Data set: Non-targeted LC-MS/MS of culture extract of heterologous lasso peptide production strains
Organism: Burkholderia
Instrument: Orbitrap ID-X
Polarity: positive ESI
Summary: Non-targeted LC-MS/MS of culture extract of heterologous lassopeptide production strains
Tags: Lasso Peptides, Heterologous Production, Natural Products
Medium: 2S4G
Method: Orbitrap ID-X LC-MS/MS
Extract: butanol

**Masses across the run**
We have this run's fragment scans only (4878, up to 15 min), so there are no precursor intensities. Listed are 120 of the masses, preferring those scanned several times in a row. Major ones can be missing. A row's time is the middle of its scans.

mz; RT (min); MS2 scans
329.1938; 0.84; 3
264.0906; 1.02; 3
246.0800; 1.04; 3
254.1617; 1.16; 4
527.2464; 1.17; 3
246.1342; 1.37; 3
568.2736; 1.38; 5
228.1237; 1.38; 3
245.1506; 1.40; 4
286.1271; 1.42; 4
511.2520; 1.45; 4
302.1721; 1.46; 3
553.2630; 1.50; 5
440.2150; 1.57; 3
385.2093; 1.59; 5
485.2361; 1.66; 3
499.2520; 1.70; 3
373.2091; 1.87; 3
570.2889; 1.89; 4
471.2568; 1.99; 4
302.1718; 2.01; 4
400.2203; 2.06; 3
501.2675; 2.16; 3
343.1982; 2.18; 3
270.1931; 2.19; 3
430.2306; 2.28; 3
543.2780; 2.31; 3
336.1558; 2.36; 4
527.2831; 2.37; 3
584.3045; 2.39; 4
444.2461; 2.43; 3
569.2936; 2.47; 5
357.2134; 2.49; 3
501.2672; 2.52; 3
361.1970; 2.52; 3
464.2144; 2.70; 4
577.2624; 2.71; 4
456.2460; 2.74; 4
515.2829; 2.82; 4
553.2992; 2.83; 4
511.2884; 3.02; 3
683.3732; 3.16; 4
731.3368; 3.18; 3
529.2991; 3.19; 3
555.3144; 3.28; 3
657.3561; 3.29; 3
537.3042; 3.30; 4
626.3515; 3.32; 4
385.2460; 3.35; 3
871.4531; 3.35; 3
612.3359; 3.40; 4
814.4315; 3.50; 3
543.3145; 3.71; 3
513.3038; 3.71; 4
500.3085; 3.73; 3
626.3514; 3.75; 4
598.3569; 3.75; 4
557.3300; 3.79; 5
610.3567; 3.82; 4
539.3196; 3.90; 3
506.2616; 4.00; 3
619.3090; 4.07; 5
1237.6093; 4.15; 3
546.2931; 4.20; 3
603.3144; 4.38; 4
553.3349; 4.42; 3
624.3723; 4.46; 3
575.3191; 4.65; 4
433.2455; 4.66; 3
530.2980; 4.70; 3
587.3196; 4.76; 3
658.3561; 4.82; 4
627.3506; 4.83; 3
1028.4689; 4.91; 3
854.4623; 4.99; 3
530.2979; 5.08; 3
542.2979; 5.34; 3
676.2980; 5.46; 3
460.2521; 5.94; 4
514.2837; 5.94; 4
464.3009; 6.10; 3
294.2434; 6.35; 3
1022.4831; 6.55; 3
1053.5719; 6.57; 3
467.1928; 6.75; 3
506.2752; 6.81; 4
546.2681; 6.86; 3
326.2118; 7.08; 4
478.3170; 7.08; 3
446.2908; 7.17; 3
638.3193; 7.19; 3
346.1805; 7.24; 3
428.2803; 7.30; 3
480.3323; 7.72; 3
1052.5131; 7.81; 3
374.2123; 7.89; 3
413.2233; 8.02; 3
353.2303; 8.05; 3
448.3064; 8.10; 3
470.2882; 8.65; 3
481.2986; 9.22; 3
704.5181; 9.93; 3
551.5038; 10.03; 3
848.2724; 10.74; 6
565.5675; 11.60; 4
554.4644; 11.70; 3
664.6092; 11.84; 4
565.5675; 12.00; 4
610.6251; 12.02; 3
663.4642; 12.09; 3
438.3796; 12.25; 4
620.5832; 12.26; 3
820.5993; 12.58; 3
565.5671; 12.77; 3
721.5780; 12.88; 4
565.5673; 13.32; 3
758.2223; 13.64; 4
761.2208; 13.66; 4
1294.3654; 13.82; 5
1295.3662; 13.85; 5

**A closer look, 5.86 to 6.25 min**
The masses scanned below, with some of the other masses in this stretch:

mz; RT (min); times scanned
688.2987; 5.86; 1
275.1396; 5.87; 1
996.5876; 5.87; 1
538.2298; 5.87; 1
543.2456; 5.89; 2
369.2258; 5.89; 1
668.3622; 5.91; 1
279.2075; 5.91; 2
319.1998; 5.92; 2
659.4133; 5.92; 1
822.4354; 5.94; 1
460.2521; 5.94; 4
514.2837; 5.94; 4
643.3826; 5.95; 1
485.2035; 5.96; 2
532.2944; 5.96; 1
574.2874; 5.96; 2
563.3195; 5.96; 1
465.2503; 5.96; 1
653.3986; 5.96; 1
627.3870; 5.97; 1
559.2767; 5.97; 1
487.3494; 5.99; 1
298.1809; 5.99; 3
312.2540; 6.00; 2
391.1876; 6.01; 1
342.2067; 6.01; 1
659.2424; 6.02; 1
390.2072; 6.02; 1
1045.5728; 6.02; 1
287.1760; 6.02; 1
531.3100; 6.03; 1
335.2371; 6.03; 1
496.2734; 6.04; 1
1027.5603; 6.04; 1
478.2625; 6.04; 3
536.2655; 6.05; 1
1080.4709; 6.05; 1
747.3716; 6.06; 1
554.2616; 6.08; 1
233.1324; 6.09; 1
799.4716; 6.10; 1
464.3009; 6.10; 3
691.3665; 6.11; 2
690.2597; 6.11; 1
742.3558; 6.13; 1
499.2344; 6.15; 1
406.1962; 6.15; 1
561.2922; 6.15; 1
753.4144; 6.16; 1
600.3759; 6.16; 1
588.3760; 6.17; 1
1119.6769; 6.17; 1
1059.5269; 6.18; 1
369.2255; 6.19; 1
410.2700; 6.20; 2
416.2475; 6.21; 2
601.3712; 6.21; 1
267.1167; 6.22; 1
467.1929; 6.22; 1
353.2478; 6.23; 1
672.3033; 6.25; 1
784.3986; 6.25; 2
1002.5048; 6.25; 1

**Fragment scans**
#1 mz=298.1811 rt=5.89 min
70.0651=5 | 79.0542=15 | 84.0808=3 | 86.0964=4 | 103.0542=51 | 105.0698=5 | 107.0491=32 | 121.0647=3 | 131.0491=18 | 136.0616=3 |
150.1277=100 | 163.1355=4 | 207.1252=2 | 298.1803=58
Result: The ion is C19H24NO2+. (p = 0.97).
Peak formulas, by exact mass:
298.1803: C19H24NO2+ (precursor)
150.1277: C10H16N+
131.0491: C9H7O+
107.0491: C7H7O+
105.0698: C8H9+
103.0542: C8H7+
79.0542: C6H7+
70.0651: C4H8N+

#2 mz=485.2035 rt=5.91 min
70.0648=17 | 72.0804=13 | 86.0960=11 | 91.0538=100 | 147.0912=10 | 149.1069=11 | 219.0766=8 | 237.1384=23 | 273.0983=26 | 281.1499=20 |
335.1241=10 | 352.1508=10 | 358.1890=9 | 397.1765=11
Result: C24H29N4O7+; most likely C24H28N4O7 as [M+H]+. No structure assigned. (p = 0.92).
Peak formulas, by exact mass:
397.1765: C22H25N2O5+
352.1508: C16H22N3O6+
335.1241: C16H19N2O6+
281.1499: C14H21N2O4+
273.0983: C13H13N4O3+
237.1384: C16H17N2+
219.0766: C11H11N2O3+
149.1069: C9H13N2+
147.0912: C9H11N2+
91.0538: C7H7+
86.0960: C5H12N+
72.0804: C4H10N+
70.0648: C4H8N+

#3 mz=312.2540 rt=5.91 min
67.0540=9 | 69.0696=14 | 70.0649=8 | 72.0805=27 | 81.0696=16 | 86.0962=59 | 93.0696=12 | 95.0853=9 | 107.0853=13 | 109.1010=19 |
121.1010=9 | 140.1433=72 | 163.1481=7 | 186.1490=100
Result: The ion is C18H34NO3+. (p = 0.97). Likely class: Carboxylic acids and derivatives.
Peak formulas, by exact mass:
186.1490: C10H20NO2+
163.1481: C12H19+
140.1433: C9H18N+
121.1010: C9H13+
109.1010: C8H13+
107.0853: C8H11+
95.0853: C7H11+
93.0696: C7H9+
86.0962: C5H12N+
81.0696: C6H9+
72.0805: C4H10N+
70.0649: C4H8N+
69.0696: C5H9+
67.0540: C5H7+

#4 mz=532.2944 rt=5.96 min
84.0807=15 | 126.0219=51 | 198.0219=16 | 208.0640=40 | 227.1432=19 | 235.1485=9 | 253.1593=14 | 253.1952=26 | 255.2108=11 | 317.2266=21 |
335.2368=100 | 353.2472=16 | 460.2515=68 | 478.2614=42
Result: The ion is C26H46NO8S+. (p = 1.00). Likely class: Steroids and steroid derivatives.
Peak formulas, by exact mass:
478.2614: C26H40NO5S+
460.2515: C26H38NO4S+
353.2472: C24H33O2+
335.2368: C24H31O+
317.2266: C24H29+
255.2108: C19H27+
253.1952: C19H25+
253.1593: C18H21O+
235.1485: C18H19+
227.1432: C16H19O+
208.0640: C7H14NO4S+
198.0219: C8H8NO3S+
126.0219: C2H8NO3S+
84.0807: C5H10N+

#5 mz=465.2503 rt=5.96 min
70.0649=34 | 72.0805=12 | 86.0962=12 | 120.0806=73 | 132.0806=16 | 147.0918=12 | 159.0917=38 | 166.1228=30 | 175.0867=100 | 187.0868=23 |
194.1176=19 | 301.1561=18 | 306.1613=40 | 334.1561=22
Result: [M+H]+ of C26H32N4O4; a weak lead is CCC(C)C(NC(=O)C(Cc1c[nH]c2ccccc12)NC(=O)C(N)Cc1ccccc1)C(=O)O or something close to it. (p = 0.52).
Peak formulas, by exact mass:
334.1561: C20H20N3O2+
301.1561: C17H21N2O3+
194.1176: C11H16NO2+
187.0868: C11H11N2O+
175.0867: C10H11N2O+
166.1228: C10H16NO+
159.0917: C10H11N2+
147.0918: C9H11N2+
132.0806: C9H10N+
120.0806: C8H10N+
86.0962: C5H12N+
72.0805: C4H10N+
70.0649: C4H8N+
Chance of each structure for C26H32N4O4 [M+H]+:
CCC(C)C(NC(=O)C(Cc1c[nH]c2ccccc12)NC(=O)C(N)Cc1ccccc1)C(=O)O (0.07)
CC(C)CC(NC(=O)C(Cc1c[nH]c2ccccc12)NC(=O)C(N)Cc1ccccc1)C(=O)O (0.04)
none of these (0.89)

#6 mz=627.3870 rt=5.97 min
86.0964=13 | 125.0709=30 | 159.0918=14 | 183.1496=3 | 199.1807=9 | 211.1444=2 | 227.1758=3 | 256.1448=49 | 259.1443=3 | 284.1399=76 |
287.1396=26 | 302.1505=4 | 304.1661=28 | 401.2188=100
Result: C33H51N6O6+; most likely C33H50N6O6 as [M+H]+. No structure assigned. (p = 0.97). Likely class: Polypeptides.
Peak formulas, by exact mass:
401.2188: C21H29N4O4+
304.1661: C16H22N3O3+
287.1396: C16H19N2O3+
284.1399: C16H18N3O2+
256.1448: C15H18N3O+
199.1807: C11H23N2O+
159.0918: C10H11N2+
125.0709: C6H9N2O+
86.0964: C5H12N+
Chance of each structure for C33H50N6O6 [M+H]+:
CCC(C)C(N)C(=O)NC(C(=O)N1CCCC1C(=O)NC(Cc1c[nH]c2ccccc12)C(=O)NC(C(=O)O)C(C)C)C(C)CC (in silico) (0.08)
CCC(C)C(NC(=O)C(N)CC(C)C)C(=O)N1CCCC1C(=O)NC(Cc1c[nH]c2ccccc12)C(=O)NC(C(=O)O)C(C)C (in silico) (0.07)
none of these (0.85)

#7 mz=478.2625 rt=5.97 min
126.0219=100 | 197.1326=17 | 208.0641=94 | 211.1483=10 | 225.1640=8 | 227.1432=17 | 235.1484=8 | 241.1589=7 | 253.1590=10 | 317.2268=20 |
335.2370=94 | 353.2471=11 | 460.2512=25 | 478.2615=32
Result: The ion is C26H40NO5S+. (p = 1.00). Likely class: Steroids and steroid derivatives. Possibly formed in the source.
Peak formulas, by exact mass:
478.2615: C26H40NO5S+ (precursor)
460.2512: C26H38NO4S+
353.2471: C24H33O2+
335.2370: C24H31O+
317.2268: C24H29+
253.1590: C18H21O+
241.1589: C17H21O+
235.1484: C18H19+
227.1432: C16H19O+
225.1640: C17H21+
211.1483: C16H19+
208.0641: C7H14NO4S+
197.1326: C15H17+
126.0219: C2H8NO3S+

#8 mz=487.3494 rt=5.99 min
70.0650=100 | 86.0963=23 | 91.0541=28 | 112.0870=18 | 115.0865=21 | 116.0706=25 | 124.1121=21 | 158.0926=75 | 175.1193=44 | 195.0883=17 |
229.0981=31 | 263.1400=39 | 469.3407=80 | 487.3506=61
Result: C24H47N4O6+; most likely C24H46N4O6 as [M+H]+. No structure assigned. (p = 0.99). Likely class: Carboxylic acids and derivatives.
Peak formulas, by exact mass:
487.3506: C24H47N4O6+ (precursor)
469.3407: C24H45N4O5+
263.1400: C14H19N2O3+
229.0981: C13H13N2O2+
195.0883: C8H11N4O2+
175.1193: C6H15N4O2+
158.0926: C6H12N3O2+
124.1121: C8H14N+
116.0706: C5H10NO2+
115.0865: C5H11N2O+
112.0870: C5H10N3+
91.0541: C7H7+
86.0963: C5H12N+
70.0650: C4H8N+

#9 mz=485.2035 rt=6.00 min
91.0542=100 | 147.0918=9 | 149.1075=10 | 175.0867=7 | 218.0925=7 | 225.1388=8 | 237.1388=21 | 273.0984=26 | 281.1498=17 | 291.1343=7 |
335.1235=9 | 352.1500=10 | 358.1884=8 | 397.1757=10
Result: C24H29N4O7+; most likely C24H28N4O7 as [M+H]+. No structure assigned. (p = 0.93).
Peak formulas, by exact mass:
397.1757: C22H25N2O5+
352.1500: C16H22N3O6+
335.1235: C16H19N2O6+
291.1343: C15H19N2O4+
281.1498: C14H21N2O4+
273.0984: C13H13N4O3+
237.1388: C16H17N2+
225.1388: C15H17N2+
218.0925: C11H12N3O2+
175.0867: C10H11N2O+
149.1075: C9H13N2+
147.0918: C9H11N2+
91.0542: C7H7+

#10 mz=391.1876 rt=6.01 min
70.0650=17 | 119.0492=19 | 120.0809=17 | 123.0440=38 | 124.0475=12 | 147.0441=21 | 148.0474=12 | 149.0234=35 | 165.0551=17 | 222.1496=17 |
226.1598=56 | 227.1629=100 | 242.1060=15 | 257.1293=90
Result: Tentative composition C20H27N2O6+. A better scan would help confirm this. (p = 0.81).
Peak formulas, by exact mass:
257.1293: C15H17N2O2+
242.1060: C14H14N2O2+•
226.1598: C16H20N+
222.1496: C13H20NO2+
165.0551: C9H9O3+
149.0234: C8H5O3+
147.0441: C9H7O2+
123.0440: C7H7O2+
120.0809: C8H10N+
119.0492: C8H7O+
70.0650: C4H8N+

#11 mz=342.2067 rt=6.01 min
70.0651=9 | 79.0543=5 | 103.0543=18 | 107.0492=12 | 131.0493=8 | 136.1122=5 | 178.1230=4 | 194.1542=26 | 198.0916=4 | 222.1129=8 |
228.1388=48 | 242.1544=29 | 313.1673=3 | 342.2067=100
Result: The ion is C21H28NO3+. (p = 0.99).
Peak formulas, by exact mass:
342.2067: C21H28NO3+ (precursor)
242.1544: C16H20NO+
228.1388: C15H18NO+
222.1129: C12H16NO3+
198.0916: C13H12NO+
194.1542: C12H20NO+
178.1230: C11H16NO+
136.1122: C9H14N+
131.0493: C9H7O+
107.0492: C7H7O+
103.0543: C8H7+
79.0543: C6H7+
70.0651: C4H8N+

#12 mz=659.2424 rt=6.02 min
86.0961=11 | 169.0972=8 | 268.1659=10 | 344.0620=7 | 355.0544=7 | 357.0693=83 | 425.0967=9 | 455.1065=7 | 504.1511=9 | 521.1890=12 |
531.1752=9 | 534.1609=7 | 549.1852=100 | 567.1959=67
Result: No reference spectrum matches. No confident formula. Low-mass fragments fit 169.0972 C8H13N2O2+, 86.0961 C5H12N+.

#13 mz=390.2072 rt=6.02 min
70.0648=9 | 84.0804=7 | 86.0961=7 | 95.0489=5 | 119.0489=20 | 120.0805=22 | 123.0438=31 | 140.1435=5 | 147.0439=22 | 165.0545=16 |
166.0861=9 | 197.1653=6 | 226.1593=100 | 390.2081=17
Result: Tentative composition C25H28NO3+. (p = 0.79).
Peak formulas, by exact mass:
390.2081: C25H28NO3+ (precursor)
226.1593: C16H20N+
166.0861: C9H12NO2+
165.0545: C9H9O3+
147.0439: C9H7O2+
140.1435: C9H18N+
123.0438: C7H7O2+
120.0805: C8H10N+
119.0489: C8H7O+
95.0489: C6H7O+
86.0961: C5H12N+
84.0804: C5H10N+
70.0648: C4H8N+

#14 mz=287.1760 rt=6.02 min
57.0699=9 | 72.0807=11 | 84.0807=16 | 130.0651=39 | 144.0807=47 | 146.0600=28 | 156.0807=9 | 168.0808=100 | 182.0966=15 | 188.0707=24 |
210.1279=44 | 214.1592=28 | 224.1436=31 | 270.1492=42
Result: [M+H]+ of C17H22N2O2; best candidate, uncertain: CCCCCC1NC(C(=O)O)Cc2c1[nH]c1ccccc21. (p = 0.68).
Peak formulas, by exact mass:
270.1492: C17H20NO2+
224.1436: C16H18N+
214.1592: C15H20N+
210.1279: C15H16N+
188.0707: C11H10NO2+
182.0966: C13H12N+
168.0808: C12H10N+
156.0807: C11H10N+
146.0600: C9H8NO+
144.0807: C10H10N+
130.0651: C9H8N+
84.0807: C5H10N+
72.0807: C4H10N+
57.0699: C4H9+
Chance of each structure for C17H22N2O2 [M+H]+:
CCCCCC1NC(C(=O)O)Cc2c1[nH]c1ccccc21 (0.68)
none of these (0.32)

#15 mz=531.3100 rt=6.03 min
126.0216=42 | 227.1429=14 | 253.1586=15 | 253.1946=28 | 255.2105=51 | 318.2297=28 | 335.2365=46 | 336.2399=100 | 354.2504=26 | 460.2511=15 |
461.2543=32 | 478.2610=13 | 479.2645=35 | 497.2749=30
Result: C26H47N2O7S+; most likely C26H43NO7S as [M+NH4]+. No structure assigned. (p = 0.98). Likely class: Steroids and steroid derivatives.
Peak formulas, by exact mass:
478.2610: C26H40NO5S+
460.2511: C26H38NO4S+
354.2504: C16H36NO7+
336.2399: C19H32N2O3+•
318.2297: C19H30N2O2+•
255.2105: C19H27+
253.1946: C19H25+
227.1429: C16H19O+
126.0216: C2H8NO3S+

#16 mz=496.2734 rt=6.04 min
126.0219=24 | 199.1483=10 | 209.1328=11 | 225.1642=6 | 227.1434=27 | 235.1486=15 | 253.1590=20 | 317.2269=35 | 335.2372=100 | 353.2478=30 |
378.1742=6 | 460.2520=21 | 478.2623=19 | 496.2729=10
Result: The ion is C26H42NO6S+. (p = 1.00). Likely class: Steroids and steroid derivatives.
Peak formulas, by exact mass:
496.2729: C26H42NO6S+ (precursor)
478.2623: C26H40NO5S+
460.2520: C26H38NO4S+
378.1742: C20H28NO4S+
353.2478: C24H33O2+
335.2372: C24H31O+
317.2269: C24H29+
253.1590: C18H21O+
235.1486: C18H19+
227.1434: C16H19O+
225.1642: C17H21+
209.1328: C16H17+
199.1483: C15H19+
126.0219: C2H8NO3S+

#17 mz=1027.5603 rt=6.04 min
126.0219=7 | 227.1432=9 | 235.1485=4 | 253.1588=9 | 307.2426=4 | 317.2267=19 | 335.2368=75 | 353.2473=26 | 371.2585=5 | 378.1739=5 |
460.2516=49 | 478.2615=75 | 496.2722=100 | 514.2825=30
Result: Comes out with scan 15, and together they fit one molecule, C26H43NO7S, as [M+NH4]+ there and [2M+H]+ here. That would make the ion C52H87N2O14S2+.
Peak formulas, by exact mass:
460.2516: C26H38NO4S+
378.1739: C20H28NO4S+
371.2585: C24H35O3+
227.1432: C16H19O+
126.0219: C2H8NO3S+

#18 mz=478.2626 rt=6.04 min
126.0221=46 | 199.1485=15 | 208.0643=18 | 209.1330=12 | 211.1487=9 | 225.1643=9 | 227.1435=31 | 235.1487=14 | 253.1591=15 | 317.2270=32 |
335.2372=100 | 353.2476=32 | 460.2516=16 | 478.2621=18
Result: The ion is C26H40NO5S+. (p = 1.00). Likely class: Steroids and steroid derivatives.
Peak formulas, by exact mass:
478.2621: C26H40NO5S+ (precursor)
460.2516: C26H38NO4S+
353.2476: C24H33O2+
335.2372: C24H31O+
317.2270: C24H29+
253.1591: C18H21O+
235.1487: C18H19+
227.1435: C16H19O+
225.1643: C17H21+
211.1487: C16H19+
209.1330: C16H17+
208.0643: C7H14NO4S+
199.1485: C15H19+
126.0221: C2H8NO3S+

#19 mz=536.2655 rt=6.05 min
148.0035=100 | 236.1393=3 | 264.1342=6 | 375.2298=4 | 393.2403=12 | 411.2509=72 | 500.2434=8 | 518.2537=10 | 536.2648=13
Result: Appears at about the same time as scan 15, and together they fit one molecule, C26H43NO7S, as [M+NH4]+ there and [M+Na]+ here. [M+Na]+ of C26H43NO7S; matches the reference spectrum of CC(CCC(=O)NCCS(=O)(=O)O)C1CCC2C3C(O)CC4CC(=O)CCC4(C)C3CC(O)C12C.
Peak formulas, by exact mass:
536.2648: C26H43NNaO7S+ (precursor)
411.2509: C24H36NaO4+

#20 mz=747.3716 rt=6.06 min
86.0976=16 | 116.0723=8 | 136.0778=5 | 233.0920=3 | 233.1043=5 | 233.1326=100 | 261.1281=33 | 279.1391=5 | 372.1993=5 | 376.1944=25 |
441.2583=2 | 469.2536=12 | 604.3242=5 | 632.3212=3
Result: C39H51N6O9+; most likely C39H50N6O9 as [M+H]+. No structure assigned. (p = 0.98). Likely class: Polypeptides.
Peak formulas, by exact mass:
604.3242: C31H46N3O9+
469.2536: C23H37N2O8+
372.1993: C13H30N3O9+
279.1391: C19H19O2+
261.1281: C19H17O+
233.1326: C18H17+
233.1043: C11H13N4O2+
Chance of each structure for C39H50N6O9 [M+H]+:
CC(C)CC(NC(=O)C(Cc1ccccc1)NC(=O)C1CCC(=O)N1)C(=O)N1CCCC1C(=O)NC(Cc1ccc(O)cc1)C(=O)N1CCCC1C(=O)O (in silico) (0.18)
none of these (0.82)

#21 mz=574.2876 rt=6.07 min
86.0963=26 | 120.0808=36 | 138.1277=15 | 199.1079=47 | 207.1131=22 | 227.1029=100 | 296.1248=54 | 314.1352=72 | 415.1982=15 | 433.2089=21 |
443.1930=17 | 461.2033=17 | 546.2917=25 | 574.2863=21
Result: C28H40N5O8+; most likely C28H39N5O8 as [M+H]+. No structure assigned. (p = 0.99). Likely class: Carboxylic acids and derivatives.
Peak formulas, by exact mass:
574.2863: C28H40N5O8+ (precursor)
546.2917: C27H40N5O7+
461.2033: C22H29N4O7+
443.1930: C22H27N4O6+
433.2089: C21H29N4O6+
415.1982: C21H27N4O5+
314.1352: C13H20N3O6+
296.1248: C13H18N3O5+
227.1029: C10H15N2O4+
207.1131: C11H15N2O2+
199.1079: C9H15N2O3+
138.1277: C9H16N+
120.0808: C8H10N+
86.0963: C5H12N+
Chance of each structure for C28H39N5O8 [M+H]+:
CCC(C)C1NC(=O)C(Cc2ccccc2)NC(=O)C(CO)NC(=O)C(CCC(=O)O)NC(=O)C2CCCN2C1=O (in silico) (0.09)
CC(C)CC1NC(=O)C(Cc2ccccc2)NC(=O)C(CO)NC(=O)C(CCC(=O)O)NC(=O)C2CCCN2C1=O (in silico) (0.03)
none of these (0.88)

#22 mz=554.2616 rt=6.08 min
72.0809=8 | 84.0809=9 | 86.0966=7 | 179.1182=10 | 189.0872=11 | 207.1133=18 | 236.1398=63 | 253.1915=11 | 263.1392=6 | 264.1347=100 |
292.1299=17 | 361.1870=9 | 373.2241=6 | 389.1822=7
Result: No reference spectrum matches. No confident formula. Low-mass fragments fit 86.0966 C5H12N+, 84.0809 C5H10N+, 72.0809 C4H10N+.

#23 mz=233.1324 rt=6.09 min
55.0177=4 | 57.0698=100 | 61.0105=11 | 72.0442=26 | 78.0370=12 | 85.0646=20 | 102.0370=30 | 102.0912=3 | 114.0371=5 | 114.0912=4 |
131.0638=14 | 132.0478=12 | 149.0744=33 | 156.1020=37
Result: C10H21N2O2S+; most likely C10H20N2O2S as [M+H]+. No structure assigned. (p = 0.98). Likely class: Carboxylic acids and derivatives.
Peak formulas, by exact mass:
156.1020: C8H14NO2+
149.0744: C5H13N2OS+
132.0478: C5H10NOS+
131.0638: C5H11N2S+
114.0912: C6H12NO+
114.0371: C5H8NS+
102.0370: C4H8NS+
85.0646: C5H9O+
78.0370: C2H8NS+
72.0442: C3H6NO+
61.0105: C2H5S+
57.0698: C4H9+
Chance of each structure for C10H20N2O2S [M+H]+:
CCC(C)C(=O)NCCC(=O)NCCS (in silico) (0.15)
none of these (0.85)

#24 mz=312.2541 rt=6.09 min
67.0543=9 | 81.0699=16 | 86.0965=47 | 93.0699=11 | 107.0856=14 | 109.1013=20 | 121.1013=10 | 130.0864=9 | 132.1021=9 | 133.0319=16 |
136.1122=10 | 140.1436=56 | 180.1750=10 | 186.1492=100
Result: C18H34NO3+; most likely C18H33NO3 as [M+H]+. No structure assigned. (p = 0.82). Likely class: Carboxylic acids and derivatives.
Peak formulas, by exact mass:
186.1492: C10H20NO2+
180.1750: C12H22N+
140.1436: C9H18N+
136.1122: C9H14N+
132.1021: C6H14NO2+
130.0864: C6H12NO2+
121.1013: C9H13+
109.1013: C8H13+
107.0856: C8H11+
93.0699: C7H9+
86.0965: C5H12N+
81.0699: C6H9+
67.0543: C5H7+

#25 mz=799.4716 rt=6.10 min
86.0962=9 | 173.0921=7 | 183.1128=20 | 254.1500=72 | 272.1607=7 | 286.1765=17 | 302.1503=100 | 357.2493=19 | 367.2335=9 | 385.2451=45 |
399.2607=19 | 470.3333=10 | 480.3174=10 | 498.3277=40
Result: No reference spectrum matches. No confident formula. Low-mass fragments fit 173.0921 C7H13N2O3+, 86.0962 C5H12N+.

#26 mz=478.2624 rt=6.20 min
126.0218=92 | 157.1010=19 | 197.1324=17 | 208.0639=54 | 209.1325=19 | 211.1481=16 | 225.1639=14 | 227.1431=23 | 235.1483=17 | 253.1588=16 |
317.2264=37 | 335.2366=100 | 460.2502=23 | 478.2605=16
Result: The ion is C26H40NO5S+. (p = 1.00). Likely class: Steroids and steroid derivatives.
Peak formulas, by exact mass:
478.2605: C26H40NO5S+ (precursor)
460.2502: C26H38NO4S+
335.2366: C24H31O+
317.2264: C24H29+
253.1588: C18H21O+
235.1483: C18H19+
227.1431: C16H19O+
225.1639: C17H21+
211.1481: C16H19+
209.1325: C16H17+
208.0639: C7H14NO4S+
197.1324: C15H17+
157.1010: C12H13+
126.0218: C2H8NO3S+

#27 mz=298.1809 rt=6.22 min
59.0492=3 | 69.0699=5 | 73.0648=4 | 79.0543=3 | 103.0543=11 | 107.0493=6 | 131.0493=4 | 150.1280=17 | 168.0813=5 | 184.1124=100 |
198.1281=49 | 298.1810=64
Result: C19H24NO2+; most likely C19H24NO2 as [M]+. No structure assigned. (p = 0.74).
Peak formulas, by exact mass:
298.1810: C19H24NO2+ (precursor)
198.1281: C14H16N+
184.1124: C13H14N+
168.0813: C12H10N+
150.1280: C10H16N+
107.0493: C7H7O+
103.0543: C8H7+
69.0699: C5H9+

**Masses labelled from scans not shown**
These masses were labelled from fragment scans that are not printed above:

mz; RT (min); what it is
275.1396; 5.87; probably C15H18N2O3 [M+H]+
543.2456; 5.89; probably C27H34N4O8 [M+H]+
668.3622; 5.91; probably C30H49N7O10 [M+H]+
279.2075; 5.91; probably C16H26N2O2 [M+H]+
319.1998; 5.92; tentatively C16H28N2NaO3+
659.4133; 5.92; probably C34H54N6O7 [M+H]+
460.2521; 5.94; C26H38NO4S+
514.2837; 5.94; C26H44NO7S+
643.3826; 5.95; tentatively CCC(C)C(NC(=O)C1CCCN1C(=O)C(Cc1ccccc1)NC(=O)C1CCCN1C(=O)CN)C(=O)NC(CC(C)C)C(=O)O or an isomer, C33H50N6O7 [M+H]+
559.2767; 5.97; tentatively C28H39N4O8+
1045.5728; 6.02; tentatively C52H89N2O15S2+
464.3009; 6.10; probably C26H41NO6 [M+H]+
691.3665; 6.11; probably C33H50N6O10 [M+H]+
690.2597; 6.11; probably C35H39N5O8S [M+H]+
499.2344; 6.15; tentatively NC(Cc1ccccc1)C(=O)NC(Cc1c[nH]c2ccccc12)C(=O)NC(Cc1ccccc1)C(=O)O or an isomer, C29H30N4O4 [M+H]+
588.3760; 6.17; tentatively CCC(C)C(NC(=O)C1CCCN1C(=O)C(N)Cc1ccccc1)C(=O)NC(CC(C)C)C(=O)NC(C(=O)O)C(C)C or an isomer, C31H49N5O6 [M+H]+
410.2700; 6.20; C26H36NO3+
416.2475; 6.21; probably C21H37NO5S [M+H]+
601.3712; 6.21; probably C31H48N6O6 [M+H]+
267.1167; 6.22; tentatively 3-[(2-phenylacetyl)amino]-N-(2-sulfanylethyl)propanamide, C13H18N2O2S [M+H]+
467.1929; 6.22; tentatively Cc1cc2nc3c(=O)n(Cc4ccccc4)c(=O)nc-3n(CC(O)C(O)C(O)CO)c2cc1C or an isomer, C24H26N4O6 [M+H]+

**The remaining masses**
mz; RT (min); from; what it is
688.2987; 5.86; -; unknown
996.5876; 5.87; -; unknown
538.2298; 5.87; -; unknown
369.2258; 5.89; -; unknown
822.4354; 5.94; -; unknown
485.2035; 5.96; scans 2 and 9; probably C24H28N4O7 [M+H]+
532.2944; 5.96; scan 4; C26H46NO8S+
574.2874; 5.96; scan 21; probably C28H39N5O8 [M+H]+
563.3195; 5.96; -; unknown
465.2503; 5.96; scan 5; tentatively CCC(C)C(NC(=O)C(Cc1c[nH]c2ccccc12)NC(=O)C(N)Cc1ccccc1)C(=O)O or an isomer, C26H32N4O4 [M+H]+
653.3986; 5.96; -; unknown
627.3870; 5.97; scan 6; probably C33H50N6O6 [M+H]+
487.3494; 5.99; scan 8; probably C24H46N4O6 [M+H]+
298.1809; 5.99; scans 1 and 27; probably C19H24NO2 [M]+
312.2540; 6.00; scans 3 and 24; probably C18H33NO3 [M+H]+
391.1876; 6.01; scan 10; tentatively C20H27N2O6+
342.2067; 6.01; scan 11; C21H28NO3+
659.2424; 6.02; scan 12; unknown
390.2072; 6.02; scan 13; tentatively C25H28NO3+
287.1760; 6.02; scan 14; tentatively CCCCCC1NC(C(=O)O)Cc2c1[nH]c1ccccc21, C17H22N2O2 [M+H]+
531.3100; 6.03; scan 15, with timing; probably [M+NH4]+ of the molecule that gives 536.2655 (C26H43NO7S)
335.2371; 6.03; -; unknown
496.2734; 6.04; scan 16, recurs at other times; C26H42NO6S+ (perhaps background, or a peak's tail)
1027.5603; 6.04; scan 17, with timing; probably [2M+H]+ of the molecule that gives 536.2655 (C26H43NO7S)
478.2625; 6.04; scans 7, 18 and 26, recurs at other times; C26H40NO5S+ (perhaps background, or a peak's tail)
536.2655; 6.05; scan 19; putatively CC(CCC(=O)NCCS(=O)(=O)O)C1CCC2C3C(O)CC4CC(=O)CCC4(C)C3CC(O)C12C, C26H43NO7S [M+Na]+
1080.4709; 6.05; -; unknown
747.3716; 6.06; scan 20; probably C39H50N6O9 [M+H]+
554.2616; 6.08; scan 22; unknown
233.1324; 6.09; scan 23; probably C10H20N2O2S [M+H]+
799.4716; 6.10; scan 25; unknown
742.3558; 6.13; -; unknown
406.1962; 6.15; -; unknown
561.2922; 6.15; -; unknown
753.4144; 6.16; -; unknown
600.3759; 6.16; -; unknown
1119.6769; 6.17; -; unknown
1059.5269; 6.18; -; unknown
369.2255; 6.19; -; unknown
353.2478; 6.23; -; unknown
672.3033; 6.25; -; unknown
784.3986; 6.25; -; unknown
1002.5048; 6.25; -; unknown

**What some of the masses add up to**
- At 6.05 min, 3 masses probably come from one molecule, putatively CC(CCC(=O)NCCS(=O)(=O)O)C1CCC2C3C(O)CC4CC(=O)CCC4(C)C3CC(O)C12C (C26H43NO7S): 536.2655 [M+Na]+, 531.3100 [M+NH4]+ and 1027.5603 [2M+H]+.